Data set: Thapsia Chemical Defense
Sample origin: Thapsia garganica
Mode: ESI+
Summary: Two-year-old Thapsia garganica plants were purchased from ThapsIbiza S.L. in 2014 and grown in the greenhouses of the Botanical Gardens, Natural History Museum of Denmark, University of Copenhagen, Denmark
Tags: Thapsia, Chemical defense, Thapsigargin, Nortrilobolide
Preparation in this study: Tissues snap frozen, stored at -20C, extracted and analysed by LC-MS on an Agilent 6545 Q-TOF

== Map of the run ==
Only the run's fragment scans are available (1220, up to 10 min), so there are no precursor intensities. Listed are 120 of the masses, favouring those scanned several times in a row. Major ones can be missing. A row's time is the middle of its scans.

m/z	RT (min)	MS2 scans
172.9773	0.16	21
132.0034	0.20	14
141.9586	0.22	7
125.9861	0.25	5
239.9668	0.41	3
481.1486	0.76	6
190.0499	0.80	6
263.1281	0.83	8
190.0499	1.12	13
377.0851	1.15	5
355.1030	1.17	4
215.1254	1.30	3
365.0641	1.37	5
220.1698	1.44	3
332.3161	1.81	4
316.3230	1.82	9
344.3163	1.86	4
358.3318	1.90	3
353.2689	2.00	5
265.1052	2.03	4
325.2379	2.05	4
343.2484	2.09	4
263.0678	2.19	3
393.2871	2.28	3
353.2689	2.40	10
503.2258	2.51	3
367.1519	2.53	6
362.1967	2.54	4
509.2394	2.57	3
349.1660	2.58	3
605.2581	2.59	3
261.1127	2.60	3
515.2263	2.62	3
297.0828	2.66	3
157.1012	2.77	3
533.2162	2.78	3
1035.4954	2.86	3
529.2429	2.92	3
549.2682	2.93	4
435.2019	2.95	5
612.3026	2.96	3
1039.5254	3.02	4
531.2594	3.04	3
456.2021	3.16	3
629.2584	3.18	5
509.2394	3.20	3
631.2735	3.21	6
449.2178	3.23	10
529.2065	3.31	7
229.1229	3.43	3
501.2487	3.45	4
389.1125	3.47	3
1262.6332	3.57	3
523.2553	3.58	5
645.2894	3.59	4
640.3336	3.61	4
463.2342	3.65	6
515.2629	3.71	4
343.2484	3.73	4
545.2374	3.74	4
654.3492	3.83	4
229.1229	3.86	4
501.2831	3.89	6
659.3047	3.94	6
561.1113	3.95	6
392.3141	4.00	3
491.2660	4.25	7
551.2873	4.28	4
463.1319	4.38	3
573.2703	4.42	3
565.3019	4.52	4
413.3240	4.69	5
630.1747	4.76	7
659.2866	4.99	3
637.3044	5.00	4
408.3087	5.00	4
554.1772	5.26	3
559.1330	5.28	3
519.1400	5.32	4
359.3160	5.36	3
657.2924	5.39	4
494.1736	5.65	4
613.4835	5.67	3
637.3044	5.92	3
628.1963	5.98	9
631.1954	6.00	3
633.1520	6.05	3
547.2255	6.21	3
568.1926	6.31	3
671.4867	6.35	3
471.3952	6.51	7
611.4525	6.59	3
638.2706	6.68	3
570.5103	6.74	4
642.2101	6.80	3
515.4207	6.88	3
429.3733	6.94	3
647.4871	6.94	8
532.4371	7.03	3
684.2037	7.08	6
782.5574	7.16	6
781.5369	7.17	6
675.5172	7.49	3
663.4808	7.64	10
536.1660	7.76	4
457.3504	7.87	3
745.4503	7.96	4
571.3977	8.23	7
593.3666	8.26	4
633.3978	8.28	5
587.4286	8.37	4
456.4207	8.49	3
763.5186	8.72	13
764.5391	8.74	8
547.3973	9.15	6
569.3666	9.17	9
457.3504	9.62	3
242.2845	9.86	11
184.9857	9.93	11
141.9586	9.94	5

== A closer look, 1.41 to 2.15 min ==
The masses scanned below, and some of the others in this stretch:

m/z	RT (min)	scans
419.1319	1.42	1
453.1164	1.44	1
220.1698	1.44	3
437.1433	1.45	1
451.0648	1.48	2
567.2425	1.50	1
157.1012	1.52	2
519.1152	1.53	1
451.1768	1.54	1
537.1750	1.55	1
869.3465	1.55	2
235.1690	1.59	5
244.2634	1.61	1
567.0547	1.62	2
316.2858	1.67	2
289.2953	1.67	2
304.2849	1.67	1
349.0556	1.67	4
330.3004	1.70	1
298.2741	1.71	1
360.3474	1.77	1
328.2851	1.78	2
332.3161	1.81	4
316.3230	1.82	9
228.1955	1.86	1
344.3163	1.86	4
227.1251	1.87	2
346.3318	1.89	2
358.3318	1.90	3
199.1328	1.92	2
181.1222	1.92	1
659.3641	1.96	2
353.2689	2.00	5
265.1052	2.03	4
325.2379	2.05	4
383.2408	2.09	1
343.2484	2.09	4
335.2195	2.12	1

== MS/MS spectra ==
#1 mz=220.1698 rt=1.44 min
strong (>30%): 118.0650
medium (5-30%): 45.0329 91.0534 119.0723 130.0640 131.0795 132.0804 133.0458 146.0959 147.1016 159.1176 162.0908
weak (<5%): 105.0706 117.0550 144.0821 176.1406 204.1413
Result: Ion C14H22NO+, likely [M+H]+ of C14H21NO; structure open. (p = 0.72).
Annotated peaks: 45.0329 C2H5O+ (C12H17N lost); 91.0534 C7H7+ (C7H15NO lost); 105.0706 C8H9+ (C6H13NO lost); 118.0650 C8H8N+ (C6H14O lost); 132.0804 C9H10N+ (C5H12O lost); 146.0959 C10H12N+ (C4H10O lost); 159.1176 C12H15+ (C2H7NO lost); 162.0908 C10H12NO+ (C4H10 lost)

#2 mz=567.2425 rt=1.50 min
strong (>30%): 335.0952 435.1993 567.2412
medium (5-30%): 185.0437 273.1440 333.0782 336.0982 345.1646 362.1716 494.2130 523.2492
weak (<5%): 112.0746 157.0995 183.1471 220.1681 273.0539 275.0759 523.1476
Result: Ion C26H40NaO12+, likely [M+Na]+ of C26H40O12; structure open. (p = 0.95).
Annotated peaks: 185.0437 C8H9O5+; 273.1440 C15H22NaO3+; 275.0759 C11H15O8+; 345.1646 C18H26NaO5+; 523.2492 C25H40NaO10+ (CO2 lost); 567.2412 precursor

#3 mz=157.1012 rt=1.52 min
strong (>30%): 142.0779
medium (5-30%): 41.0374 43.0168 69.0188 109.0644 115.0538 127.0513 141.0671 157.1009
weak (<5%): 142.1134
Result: The ion is C12H13+. A better scan would help confirm this. (p = 0.96).
Annotated peaks: 41.0374 C3H5+ (C9H8 lost); 115.0538 C9H7+ (C3H6 lost); 142.0779 C11H10+•; 157.1009 precursor

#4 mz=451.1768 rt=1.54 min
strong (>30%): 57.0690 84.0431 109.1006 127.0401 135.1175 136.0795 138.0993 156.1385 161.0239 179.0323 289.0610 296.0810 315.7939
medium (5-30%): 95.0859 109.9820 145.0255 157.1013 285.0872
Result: Fragments with one fitting formula: 157.1013 C12H13+, 156.1385 C9H18NO+, 135.1175 C10H15+, 109.1006 C8H13+, 95.0859 C7H11+, 57.0690 C4H9+.

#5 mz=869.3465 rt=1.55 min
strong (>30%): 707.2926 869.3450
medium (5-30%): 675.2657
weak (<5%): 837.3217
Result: Ion C42H53N4O16+, likely [M+H]+ of C42H52N4O16; structure open. (p = 0.86). Likely class: Tetrapyrroles and derivatives.
Annotated peaks: 837.3217 C41H49N4O15+ (CH4O lost); 869.3450 precursor

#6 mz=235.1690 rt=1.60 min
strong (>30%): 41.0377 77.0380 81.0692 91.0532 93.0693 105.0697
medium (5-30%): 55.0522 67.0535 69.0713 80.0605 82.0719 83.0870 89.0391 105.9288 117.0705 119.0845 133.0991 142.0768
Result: Ion C15H23O2+, likely [M+H]+ of C15H22O2; structure open. (p = 0.93).
Annotated peaks: 41.0377 C3H5+ (C12H18O2 lost); 67.0535 C5H7+ (C10H16O2 lost); 77.0380 C6H5+ (C9H18O2 lost); 81.0692 C6H9+ (C9H14O2 lost); 89.0391 C7H5+ (C8H18O2 lost); 91.0532 C7H7+ (C8H16O2 lost); 93.0693 C7H9+ (C8H14O2 lost); 105.0697 C8H9+ (C7H14O2 lost); 117.0705 C9H9+ (C6H14O2 lost); 119.0845 C9H11+ (C6H12O2 lost)

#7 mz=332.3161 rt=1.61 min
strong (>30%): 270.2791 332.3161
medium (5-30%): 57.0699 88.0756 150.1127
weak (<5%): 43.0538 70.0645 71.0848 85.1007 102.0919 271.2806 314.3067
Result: Ion C19H42NO3+, likely [M+H]+ of C19H41NO3; structure open. (p = 0.87). Likely class: Organonitrogen compounds.
Annotated peaks: 43.0538 C3H7+; 57.0699 C4H9+; 70.0645 C4H8N+; 71.0848 C5H11+; 85.1007 C6H13+; 88.0756 C4H10NO+; 102.0919 C5H12NO+; 150.1127 C6H16NO3+ (C13H26 lost); 270.2791 C17H36NO+ (C2H6O2 lost); 314.3067 C19H40NO2+ (H2O lost); 332.3161 precursor
Possible structures for C19H41NO3 [M+H]+ (probability): 0.20 CCCCCCCCCCCCCN(CCO)CCOCCO (in silico); 0.80 something else

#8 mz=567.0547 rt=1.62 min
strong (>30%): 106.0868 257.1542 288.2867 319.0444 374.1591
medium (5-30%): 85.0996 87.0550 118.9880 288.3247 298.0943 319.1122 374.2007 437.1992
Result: Fragments with one fitting formula: 106.0868 C4H12NO2+, 87.0550 C3H7N2O+.

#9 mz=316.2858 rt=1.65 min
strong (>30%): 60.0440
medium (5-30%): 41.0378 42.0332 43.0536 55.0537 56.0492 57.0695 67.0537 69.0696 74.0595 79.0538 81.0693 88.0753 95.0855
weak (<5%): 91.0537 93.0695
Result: Ion C18H38NO3+, likely [M+H]+ of C18H37NO3; structure open. (p = 0.75).
Annotated peaks: 41.0378 C3H5+; 42.0332 C2H4N+; 43.0536 C3H7+; 55.0537 C4H7+; 56.0492 C3H6N+; 57.0695 C4H9+; 60.0440 C2H6NO+; 67.0537 C5H7+; 69.0696 C5H9+; 74.0595 C3H8NO+; 79.0538 C6H7+; 81.0693 C6H9+; 88.0753 C4H10NO+; 91.0537 C7H7+; 93.0695 C7H9+; 95.0855 C7H11+

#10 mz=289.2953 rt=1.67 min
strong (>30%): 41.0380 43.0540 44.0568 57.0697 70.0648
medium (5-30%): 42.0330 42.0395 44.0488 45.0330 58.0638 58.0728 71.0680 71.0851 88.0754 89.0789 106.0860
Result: Fragments with one fitting formula: 88.0754 C4H10NO+, 71.0851 C5H11+, 70.0648 C4H8N+, 58.0638 C3H8N+, 57.0697 C4H9+, 45.0330 C2H5O+, 44.0488 C2H6N+, 43.0540 C3H7+, 42.0330 C2H4N+, 41.0380 C3H5+.

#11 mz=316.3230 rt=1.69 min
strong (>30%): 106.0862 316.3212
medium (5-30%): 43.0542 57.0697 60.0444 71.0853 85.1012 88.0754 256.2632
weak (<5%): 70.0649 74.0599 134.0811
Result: Ion C19H42NO2+, likely [M+H]+ of C19H41NO2; structure open. (p = 0.86). Likely class: Organonitrogen compounds.
Annotated peaks: 43.0542 C3H7+; 57.0697 C4H9+; 60.0444 C2H6NO+; 70.0649 C4H8N+; 71.0853 C5H11+; 74.0599 C3H8NO+; 85.1012 C6H13+; 88.0754 C4H10NO+; 106.0862 C4H12NO2+; 256.2632 C16H34NO+ (C3H8O lost); 316.3212 precursor

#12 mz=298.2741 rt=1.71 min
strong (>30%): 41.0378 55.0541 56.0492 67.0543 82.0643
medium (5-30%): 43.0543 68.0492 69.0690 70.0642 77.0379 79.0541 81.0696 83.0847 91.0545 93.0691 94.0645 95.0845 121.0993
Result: Ion C18H36NO2+, likely [M+H]+ of C18H35NO2; structure open. (p = 0.84).
Annotated peaks: 41.0378 C3H5+; 43.0543 C3H7+; 55.0541 C4H7+; 56.0492 C3H6N+; 67.0543 C5H7+; 68.0492 C4H6N+; 69.0690 C5H9+; 70.0642 C4H8N+; 77.0379 C6H5+; 79.0541 C6H7+; 81.0696 C6H9+; 82.0643 C5H8N+; 83.0847 C6H11+; 91.0545 C7H7+; 93.0691 C7H9+; 94.0645 C6H8N+; 95.0845 C7H11+
Possible structures for C18H35NO2 [M+H]+ (probability): 0.18 2-amino-1-hydroxyoctadec-11-en-3-one, CCCCCCC=CCCCCCCCC(=O)C(N)CO; 0.82 something else

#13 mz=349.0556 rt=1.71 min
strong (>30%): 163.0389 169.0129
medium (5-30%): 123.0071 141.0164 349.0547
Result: Ion C16H13O9+, likely [M+H]+ of C16H12O9; structure open. (p = 0.88).
Annotated peaks: 163.0389 C9H7O3+ (C7H6O6 lost); 169.0129 C7H5O5+ (C9H8O4 lost); 349.0547 precursor

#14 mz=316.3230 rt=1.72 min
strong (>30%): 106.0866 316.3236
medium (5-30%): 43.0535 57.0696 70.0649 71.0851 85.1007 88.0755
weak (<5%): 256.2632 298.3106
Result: Formula candidates: C19H42NO2+ 0.70. Top candidate: [M+H]+ of C19H41NO2. Assuming C19H42NO2+: assigned product ions: 298.3106 C19H40NO+, 256.2632 C16H34NO+, 106.0866 C4H12NO2+, 88.0755 C4H10NO+, 85.1007 C6H13+, 71.0851 C5H11+, 70.0649 C4H8N+, 57.0696 C4H9+, 43.0535 C3H7+.

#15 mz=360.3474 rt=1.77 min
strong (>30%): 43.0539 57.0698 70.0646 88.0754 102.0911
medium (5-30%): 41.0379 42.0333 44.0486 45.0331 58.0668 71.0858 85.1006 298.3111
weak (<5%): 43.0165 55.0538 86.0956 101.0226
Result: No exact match. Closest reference: 2,2'-(Tetradecylimino)diethanol, CCCCCCCCCCCCCCN(CCO)CCO ([M+H]+ 302.3054), shifted by +58.0419 (+C3H6O). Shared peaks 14, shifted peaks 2. So [M+H]+ of C21H45NO3. The link is tentative.
Annotated peaks: 41.0379 C3H5+; 42.0333 C2H4N+; 43.0539 C3H7+; 44.0486 C2H6N+; 45.0331 C2H5O+; 55.0538 C4H7+; 57.0698 C4H9+; 70.0646 C4H8N+; 71.0858 C5H11+; 85.1006 C6H13+; 88.0754 C4H10NO+; 102.0911 C5H12NO+

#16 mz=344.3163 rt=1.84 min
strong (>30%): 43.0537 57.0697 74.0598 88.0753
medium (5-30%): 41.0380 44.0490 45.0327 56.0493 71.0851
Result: Ion C20H42NO3+, likely [M+H]+ of C20H41NO3; structure open. (p = 0.83).
Annotated peaks: 41.0380 C3H5+; 43.0537 C3H7+; 44.0490 C2H6N+; 45.0327 C2H5O+; 56.0493 C3H6N+; 57.0697 C4H9+; 71.0851 C5H11+; 74.0598 C3H8NO+; 88.0753 C4H10NO+

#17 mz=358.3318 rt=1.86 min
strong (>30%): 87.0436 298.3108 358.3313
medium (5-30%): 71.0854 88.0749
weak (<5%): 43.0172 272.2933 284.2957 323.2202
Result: Tentative composition C21H44NO3+. (p = 0.52).
Annotated peaks: 43.0172 C2H3O+; 71.0854 C5H11+; 87.0436 C4H7O2+; 88.0749 C4H10NO+; 272.2933 C17H38NO+ (C4H6O2 lost); 284.2957 C18H38NO+ (C3H6O2 lost); 298.3108 C19H40NO+ (C2H4O2 lost); 358.3313 precursor
Possible structures for C21H43NO3 [M+H]+ (probability): 0.10 CCCCCCCCCCCCCCCN(CCO)CCOC(C)=O (in silico); 0.90 something else

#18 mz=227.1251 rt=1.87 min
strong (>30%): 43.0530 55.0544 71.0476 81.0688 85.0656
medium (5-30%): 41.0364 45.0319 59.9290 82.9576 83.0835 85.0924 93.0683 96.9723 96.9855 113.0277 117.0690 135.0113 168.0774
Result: Fragments with one fitting formula: 85.0656 C5H9O+, 55.0544 C4H7+, 43.0530 C3H7+.

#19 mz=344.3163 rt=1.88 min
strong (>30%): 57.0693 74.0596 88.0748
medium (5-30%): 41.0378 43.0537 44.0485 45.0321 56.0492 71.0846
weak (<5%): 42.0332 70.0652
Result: Ion C20H42NO3+, likely [M+H]+ of C20H41NO3; structure open. (p = 0.83).
Annotated peaks: 41.0378 C3H5+; 42.0332 C2H4N+; 43.0537 C3H7+; 44.0485 C2H6N+; 56.0492 C3H6N+; 57.0693 C4H9+; 70.0652 C4H8N+; 71.0846 C5H11+; 74.0596 C3H8NO+; 88.0748 C4H10NO+

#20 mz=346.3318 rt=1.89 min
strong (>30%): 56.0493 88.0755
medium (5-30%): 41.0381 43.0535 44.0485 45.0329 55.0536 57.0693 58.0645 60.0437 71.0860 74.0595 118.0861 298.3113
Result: Ion C20H44NO3+, likely [M+H]+ of C20H43NO3; structure open. (p = 0.91). Likely class: Organonitrogen compounds.
Annotated peaks: 41.0381 C3H5+; 43.0535 C3H7+; 44.0485 C2H6N+; 45.0329 C2H5O+; 55.0536 C4H7+; 56.0493 C3H6N+; 57.0693 C4H9+; 58.0645 C3H8N+; 60.0437 C2H6NO+; 71.0860 C5H11+; 74.0595 C3H8NO+; 88.0755 C4H10NO+; 118.0861 C5H12NO2+; 298.3113 C19H40NO+ (CH4O2 lost)
Possible structures for C20H43NO3 [M+H]+ (probability): 0.44 N,N-bis(2-hydroxyethyl)hexadecan-1-amine oxide, CCCCCCCCCCCCCCCC[N+]([O-])(CCO)CCO; 0.03 CCCCCCCCCCCCCCC(O)C[N+]([O-])(CC)CCO (in silico); 0.53 something else

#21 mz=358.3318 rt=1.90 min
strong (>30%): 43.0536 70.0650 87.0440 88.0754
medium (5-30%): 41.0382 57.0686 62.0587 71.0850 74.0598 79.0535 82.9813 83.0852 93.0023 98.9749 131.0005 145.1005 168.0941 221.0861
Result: Ion C21H44NO3+, likely [M+H]+ of C21H43NO3; structure open. (p = 0.72).
Annotated peaks: 41.0382 C3H5+; 43.0536 C3H7+; 57.0686 C4H9+; 62.0587 C2H8NO+; 70.0650 C4H8N+; 71.0850 C5H11+; 74.0598 C3H8NO+; 79.0535 C6H7+; 83.0852 C6H11+; 87.0440 C4H7O2+; 88.0754 C4H10NO+; 145.1005 C11H13+

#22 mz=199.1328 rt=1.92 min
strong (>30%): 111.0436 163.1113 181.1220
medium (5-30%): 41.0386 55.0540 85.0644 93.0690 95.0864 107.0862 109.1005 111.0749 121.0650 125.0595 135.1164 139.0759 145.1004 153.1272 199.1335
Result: The ion is C11H19O3+. (p = 1.00).
Annotated peaks: 41.0386 C3H5+ (C8H14O3 lost); 55.0540 C4H7+ (C7H12O3 lost); 85.0644 C5H9O+ (C6H10O2 lost); 93.0690 C7H9+ (C4H10O3 lost); 95.0864 C7H11+ (C4H8O3 lost); 107.0862 C8H11+ (C3H8O3 lost); 109.1005 C8H13+ (C3H6O3 lost); 111.0436 C6H7O2+ (C5H12O lost); 121.0650 C8H9O+; 125.0595 C7H9O2+ (C4H10O lost); 135.1164 C10H15+ (CH2O2 + H2O lost); 139.0759 C8H11O2+ (C3H8O lost); 145.1004 C11H13+ (3 H2O lost); 153.1272 C10H17O+ (CH2O2 lost); 163.1113 C11H15O+ (2 H2O lost); 181.1220 C11H17O2+ (H2O lost); 199.1335 precursor

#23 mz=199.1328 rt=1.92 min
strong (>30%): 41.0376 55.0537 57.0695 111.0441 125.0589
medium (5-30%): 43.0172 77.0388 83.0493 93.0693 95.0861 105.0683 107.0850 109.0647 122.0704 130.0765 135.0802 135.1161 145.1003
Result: The ion is C11H19O3+. A better scan would help confirm this. (p = 0.98).
Annotated peaks: 41.0376 C3H5+ (C8H14O3 lost); 43.0172 C2H3O+ (C9H16O2 lost); 55.0537 C4H7+ (C7H12O3 lost); 57.0695 C4H9+ (C7H10O3 lost); 77.0388 C6H5+; 83.0493 C5H7O+ (C6H12O2 lost); 93.0693 C7H9+ (C4H10O3 lost); 95.0861 C7H11+ (C4H8O3 lost); 107.0850 C8H11+ (C3H8O3 lost); 109.0647 C7H9O+ (C4H10O2 lost); 111.0441 C6H7O2+ (C5H12O lost); 125.0589 C7H9O2+ (C4H10O lost); 135.0802 C9H11O+; 135.1161 C10H15+ (CH2O2 + H2O lost); 145.1003 C11H13+ (3 H2O lost)

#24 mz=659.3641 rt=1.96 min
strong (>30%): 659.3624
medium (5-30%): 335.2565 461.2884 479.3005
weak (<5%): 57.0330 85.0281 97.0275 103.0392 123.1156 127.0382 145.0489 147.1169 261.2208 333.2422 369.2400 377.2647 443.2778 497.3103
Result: Tentative composition C33H55O13+. (p = 0.60).
Annotated peaks: 57.0330 C3H5O+; 85.0281 C4H5O2+; 97.0275 C5H5O2+; 103.0392 C4H7O3+; 123.1156 C9H15+; 127.0382 C6H7O3+; 145.0489 C6H9O4+; 147.1169 C11H15+; 261.2208 C18H29O+; 333.2422 C21H33O3+; 335.2565 C21H35O3+; 461.2884 C27H41O6+ (C6H14O7 lost); 479.3005 C27H43O7+ (C6H12O6 lost); 497.3103 C27H45O8+ (C6H10O5 lost); 659.3624 precursor

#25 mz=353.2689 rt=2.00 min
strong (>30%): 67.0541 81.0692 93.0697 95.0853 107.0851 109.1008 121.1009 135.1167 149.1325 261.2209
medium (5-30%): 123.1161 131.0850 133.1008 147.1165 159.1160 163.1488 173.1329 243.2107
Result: Tentatively the lipid MG 18:3 (C21H36O4, [M+H]+). (p = 0.57).
Annotated peaks: 67.0541 C5H7+; 81.0692 C6H9+; 93.0697 C7H9+; 95.0853 C7H11+; 107.0851 C8H11+; 109.1008 C8H13+; 121.1009 C9H13+; 123.1161 C9H15+; 131.0850 C10H11+; 133.1008 C10H13+; 135.1167 C10H15+; 147.1165 C11H15+; 149.1325 C11H17+; 159.1160 C12H15+; 163.1488 C12H19+ (C9H18O4 lost); 173.1329 C13H17+; 243.2107 C18H27+; 261.2209 C18H29O+ (C3H8O3 lost)

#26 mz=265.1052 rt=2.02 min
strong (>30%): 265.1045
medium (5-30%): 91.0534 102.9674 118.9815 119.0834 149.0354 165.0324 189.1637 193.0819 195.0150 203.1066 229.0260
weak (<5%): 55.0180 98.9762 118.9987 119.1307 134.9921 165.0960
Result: Tentative composition C12H18NaO5+. A better scan would help confirm this.

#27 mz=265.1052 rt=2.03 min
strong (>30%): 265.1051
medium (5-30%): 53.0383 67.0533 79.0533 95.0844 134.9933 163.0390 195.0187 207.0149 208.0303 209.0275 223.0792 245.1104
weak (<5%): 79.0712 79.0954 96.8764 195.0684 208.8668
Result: Tentative composition C12H18NaO5+. A better scan would help confirm this.

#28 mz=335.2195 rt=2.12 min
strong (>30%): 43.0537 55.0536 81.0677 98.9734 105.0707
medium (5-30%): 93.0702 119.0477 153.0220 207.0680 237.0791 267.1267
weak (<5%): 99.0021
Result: Fragments with one fitting formula: 105.0707 C8H9+, 93.0702 C7H9+, 55.0536 C4H7+, 43.0537 C3H7+.

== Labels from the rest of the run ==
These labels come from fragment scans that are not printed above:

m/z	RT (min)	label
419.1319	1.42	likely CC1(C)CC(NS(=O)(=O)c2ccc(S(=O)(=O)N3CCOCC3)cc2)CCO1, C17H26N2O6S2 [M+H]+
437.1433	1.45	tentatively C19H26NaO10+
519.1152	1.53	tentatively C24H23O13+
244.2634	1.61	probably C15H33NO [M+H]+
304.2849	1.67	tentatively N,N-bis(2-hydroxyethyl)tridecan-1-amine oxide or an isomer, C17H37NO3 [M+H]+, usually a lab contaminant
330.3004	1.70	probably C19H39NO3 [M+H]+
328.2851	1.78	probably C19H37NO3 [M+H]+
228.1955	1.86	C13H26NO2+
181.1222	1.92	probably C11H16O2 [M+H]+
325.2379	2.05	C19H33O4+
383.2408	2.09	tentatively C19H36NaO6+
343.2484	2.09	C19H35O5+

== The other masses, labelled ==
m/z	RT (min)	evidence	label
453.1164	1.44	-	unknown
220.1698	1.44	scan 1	probably C14H21NO [M+H]+
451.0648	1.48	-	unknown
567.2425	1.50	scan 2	probably C26H40O12 [M+Na]+
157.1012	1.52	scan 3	probably C12H13+
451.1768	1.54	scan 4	unknown
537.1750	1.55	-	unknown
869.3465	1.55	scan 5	probably C42H52N4O16 [M+H]+
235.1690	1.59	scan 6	probably C15H22O2 [M+H]+
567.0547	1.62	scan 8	unknown
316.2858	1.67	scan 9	probably C18H37NO3 [M+H]+
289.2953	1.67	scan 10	unknown
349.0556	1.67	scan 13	probably C16H12O9 [M+H]+
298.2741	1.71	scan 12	probably C18H35NO2 [M+H]+
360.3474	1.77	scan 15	probably C21H45NO3 [M+H]+
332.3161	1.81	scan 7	probably C19H41NO3 [M+H]+
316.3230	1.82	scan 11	probably C19H41NO2 [M+H]+
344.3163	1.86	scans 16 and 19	probably C20H41NO3 [M+H]+
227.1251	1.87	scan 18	unknown
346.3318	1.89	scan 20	probably C20H43NO3 [M+H]+
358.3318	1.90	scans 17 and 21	probably C21H43NO3 [M+H]+
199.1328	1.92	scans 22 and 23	C11H19O3+
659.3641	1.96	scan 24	tentatively C33H55O13+
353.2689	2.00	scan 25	tentatively MG 18:3, C21H36O4 [M+H]+
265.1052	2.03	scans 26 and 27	tentatively C12H18NaO5+
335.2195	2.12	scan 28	unknown